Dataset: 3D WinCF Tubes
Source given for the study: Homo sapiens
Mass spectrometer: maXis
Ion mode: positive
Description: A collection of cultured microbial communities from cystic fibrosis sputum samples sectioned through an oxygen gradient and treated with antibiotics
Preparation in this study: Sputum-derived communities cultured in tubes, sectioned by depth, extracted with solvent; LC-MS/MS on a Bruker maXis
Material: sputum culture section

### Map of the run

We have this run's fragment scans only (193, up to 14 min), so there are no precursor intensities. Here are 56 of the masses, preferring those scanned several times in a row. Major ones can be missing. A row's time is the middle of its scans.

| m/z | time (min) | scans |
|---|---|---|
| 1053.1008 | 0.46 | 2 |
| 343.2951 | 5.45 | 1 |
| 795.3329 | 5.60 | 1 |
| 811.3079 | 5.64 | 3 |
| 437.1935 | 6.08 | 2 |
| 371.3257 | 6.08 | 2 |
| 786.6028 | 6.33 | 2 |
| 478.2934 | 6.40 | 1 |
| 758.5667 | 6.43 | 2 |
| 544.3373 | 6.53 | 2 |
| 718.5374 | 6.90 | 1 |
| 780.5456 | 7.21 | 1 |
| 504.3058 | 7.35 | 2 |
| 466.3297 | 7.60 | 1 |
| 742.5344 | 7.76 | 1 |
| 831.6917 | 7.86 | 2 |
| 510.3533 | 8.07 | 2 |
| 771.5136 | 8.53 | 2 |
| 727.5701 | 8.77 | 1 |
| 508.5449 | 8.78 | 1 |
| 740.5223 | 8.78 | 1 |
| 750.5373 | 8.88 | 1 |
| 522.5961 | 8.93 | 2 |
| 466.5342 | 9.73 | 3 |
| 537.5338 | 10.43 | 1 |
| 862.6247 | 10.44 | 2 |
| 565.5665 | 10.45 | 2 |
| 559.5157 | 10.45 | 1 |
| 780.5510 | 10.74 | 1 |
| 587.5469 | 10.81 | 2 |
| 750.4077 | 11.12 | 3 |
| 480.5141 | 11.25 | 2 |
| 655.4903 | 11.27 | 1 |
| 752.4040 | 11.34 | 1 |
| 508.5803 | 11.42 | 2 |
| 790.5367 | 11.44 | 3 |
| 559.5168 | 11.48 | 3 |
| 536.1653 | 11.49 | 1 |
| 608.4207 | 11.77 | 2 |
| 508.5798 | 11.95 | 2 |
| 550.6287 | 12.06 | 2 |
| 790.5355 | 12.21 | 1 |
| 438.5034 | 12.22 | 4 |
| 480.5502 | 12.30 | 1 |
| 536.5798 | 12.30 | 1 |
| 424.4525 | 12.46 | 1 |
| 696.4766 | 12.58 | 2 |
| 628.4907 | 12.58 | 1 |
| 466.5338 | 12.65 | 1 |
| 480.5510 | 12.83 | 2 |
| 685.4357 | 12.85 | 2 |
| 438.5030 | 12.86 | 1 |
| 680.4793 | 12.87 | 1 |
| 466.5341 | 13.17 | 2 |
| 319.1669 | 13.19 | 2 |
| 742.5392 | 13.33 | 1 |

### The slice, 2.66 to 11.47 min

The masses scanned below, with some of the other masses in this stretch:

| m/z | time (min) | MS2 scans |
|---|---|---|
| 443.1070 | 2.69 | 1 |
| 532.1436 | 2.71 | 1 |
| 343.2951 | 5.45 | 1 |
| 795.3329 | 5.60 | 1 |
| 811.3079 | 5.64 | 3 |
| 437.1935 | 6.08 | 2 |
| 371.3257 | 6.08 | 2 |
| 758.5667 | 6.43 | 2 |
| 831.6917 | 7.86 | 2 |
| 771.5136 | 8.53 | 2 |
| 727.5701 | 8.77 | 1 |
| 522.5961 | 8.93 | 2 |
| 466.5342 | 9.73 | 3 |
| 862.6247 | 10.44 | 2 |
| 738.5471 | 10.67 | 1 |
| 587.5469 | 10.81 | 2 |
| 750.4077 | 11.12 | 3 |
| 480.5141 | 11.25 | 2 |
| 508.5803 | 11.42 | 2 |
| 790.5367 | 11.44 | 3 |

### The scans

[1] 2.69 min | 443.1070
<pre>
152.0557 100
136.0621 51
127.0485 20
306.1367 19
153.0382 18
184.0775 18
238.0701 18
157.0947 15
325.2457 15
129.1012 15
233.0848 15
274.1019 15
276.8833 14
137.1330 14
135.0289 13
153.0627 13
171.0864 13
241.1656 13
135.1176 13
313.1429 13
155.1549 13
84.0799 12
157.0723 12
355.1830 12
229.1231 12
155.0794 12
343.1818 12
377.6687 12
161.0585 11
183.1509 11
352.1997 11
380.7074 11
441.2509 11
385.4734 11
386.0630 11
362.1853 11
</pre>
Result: Low-mass fragments fit 155.1549 C9H19N2+, 137.1330 C10H17+, 135.1176 C10H15+, 84.0799 C5H10N+. No formula scored well. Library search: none.

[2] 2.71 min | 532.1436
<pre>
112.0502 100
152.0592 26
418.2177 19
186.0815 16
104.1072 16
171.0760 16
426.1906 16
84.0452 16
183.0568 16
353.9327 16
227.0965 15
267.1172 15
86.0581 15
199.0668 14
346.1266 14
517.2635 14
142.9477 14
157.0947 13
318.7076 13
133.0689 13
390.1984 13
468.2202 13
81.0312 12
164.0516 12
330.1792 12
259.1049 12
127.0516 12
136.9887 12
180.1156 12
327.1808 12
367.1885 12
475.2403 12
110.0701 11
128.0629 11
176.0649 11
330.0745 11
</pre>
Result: Tentative composition C19H27N5O11P+. (p = 0.57)

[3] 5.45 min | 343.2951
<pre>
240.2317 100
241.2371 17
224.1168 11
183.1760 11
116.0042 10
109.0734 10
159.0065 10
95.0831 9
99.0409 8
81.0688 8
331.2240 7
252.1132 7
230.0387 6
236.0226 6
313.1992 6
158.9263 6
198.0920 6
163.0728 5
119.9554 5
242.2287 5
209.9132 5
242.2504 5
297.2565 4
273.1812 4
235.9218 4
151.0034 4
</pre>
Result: Assigned product ions: 240.2317 C15H30NO+, 81.0688 C6H9+. The ion is C19H39N2O3+. (p = 0.99) Likely class: Carboxylic acids and derivatives.

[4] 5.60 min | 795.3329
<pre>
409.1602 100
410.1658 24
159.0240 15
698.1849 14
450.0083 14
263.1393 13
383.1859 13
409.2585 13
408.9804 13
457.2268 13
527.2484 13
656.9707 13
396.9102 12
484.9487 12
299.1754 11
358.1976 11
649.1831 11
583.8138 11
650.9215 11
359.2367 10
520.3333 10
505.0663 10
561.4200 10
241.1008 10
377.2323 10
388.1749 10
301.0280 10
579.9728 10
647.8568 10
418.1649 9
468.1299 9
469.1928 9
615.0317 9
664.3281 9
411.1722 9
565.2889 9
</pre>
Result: Tentative composition C44H52NaO12+. This ion alone may not settle the call. (p = 0.72)

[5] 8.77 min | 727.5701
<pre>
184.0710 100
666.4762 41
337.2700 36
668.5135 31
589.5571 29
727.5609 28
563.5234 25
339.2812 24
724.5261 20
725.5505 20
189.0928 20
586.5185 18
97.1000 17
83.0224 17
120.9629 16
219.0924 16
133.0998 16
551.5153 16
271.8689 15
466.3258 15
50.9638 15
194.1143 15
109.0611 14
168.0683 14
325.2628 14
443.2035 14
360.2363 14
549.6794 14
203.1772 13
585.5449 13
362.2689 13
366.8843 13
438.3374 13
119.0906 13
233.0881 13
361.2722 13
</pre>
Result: Assigned product ions: 586.5185 C38H68NO3+, 133.0998 C10H13+, 97.1000 C7H13+, 83.0224 C3H3N2O+. SM 36:3;O2, C41H79N2O6P, [M+H]+; sphingomyelin by its class-specific fragments.

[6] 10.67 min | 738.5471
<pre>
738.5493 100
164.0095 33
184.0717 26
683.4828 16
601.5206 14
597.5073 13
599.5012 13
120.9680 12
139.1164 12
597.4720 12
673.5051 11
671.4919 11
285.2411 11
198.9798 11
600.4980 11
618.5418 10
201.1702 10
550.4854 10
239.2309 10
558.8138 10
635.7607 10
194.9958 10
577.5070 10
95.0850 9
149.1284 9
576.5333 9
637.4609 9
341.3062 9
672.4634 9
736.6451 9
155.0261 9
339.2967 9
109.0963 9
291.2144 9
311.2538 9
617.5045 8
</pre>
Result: Fragment formulas: 601.5206 C39H69O4+, 164.0095 C4H7NO4P+. ether phosphatidylcholine; PC O-34:5; C42H76NO7P; [M+H]+.

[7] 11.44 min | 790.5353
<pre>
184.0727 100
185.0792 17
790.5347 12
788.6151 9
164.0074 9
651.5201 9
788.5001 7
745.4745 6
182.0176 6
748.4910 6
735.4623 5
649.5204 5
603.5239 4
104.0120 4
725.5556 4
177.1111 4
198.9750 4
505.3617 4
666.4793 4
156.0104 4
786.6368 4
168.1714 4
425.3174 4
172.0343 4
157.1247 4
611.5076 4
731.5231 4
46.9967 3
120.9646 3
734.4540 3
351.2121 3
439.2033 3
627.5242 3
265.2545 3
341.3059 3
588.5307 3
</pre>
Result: Assigned product ions: 748.4910 C42H71NO8P+, 745.4745 C43H70O8P+, 649.5204 C43H69O4+, 185.0792 C9H13O4+. Tentative composition C45H77NO8P+. (p = 0.74) Likely class: Glycerophospholipids.

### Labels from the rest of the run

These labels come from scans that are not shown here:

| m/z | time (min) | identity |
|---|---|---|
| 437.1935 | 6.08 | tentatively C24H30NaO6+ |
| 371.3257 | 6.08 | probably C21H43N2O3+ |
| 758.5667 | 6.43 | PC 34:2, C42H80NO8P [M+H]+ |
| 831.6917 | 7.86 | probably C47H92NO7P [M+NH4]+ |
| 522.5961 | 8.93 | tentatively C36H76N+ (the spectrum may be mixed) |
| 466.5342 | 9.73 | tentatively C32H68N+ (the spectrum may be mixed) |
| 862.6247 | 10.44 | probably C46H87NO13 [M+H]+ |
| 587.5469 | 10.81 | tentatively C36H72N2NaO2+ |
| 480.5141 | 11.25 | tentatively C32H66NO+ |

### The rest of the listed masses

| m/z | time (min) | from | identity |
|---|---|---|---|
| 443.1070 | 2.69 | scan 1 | unknown |
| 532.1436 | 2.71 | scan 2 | tentatively C19H27N5O11P+ |
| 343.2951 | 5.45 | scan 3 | C19H39N2O3+ |
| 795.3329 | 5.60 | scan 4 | tentatively C44H52NaO12+ |
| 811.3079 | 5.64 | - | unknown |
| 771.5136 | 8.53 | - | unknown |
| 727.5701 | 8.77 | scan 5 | SM 36:3;O2, C41H79N2O6P [M+H]+ |
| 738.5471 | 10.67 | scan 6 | PC O-34:5, C42H76NO7P [M+H]+ |
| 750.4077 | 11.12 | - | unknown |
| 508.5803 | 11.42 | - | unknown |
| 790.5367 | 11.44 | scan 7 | tentatively C45H77NO8P+ |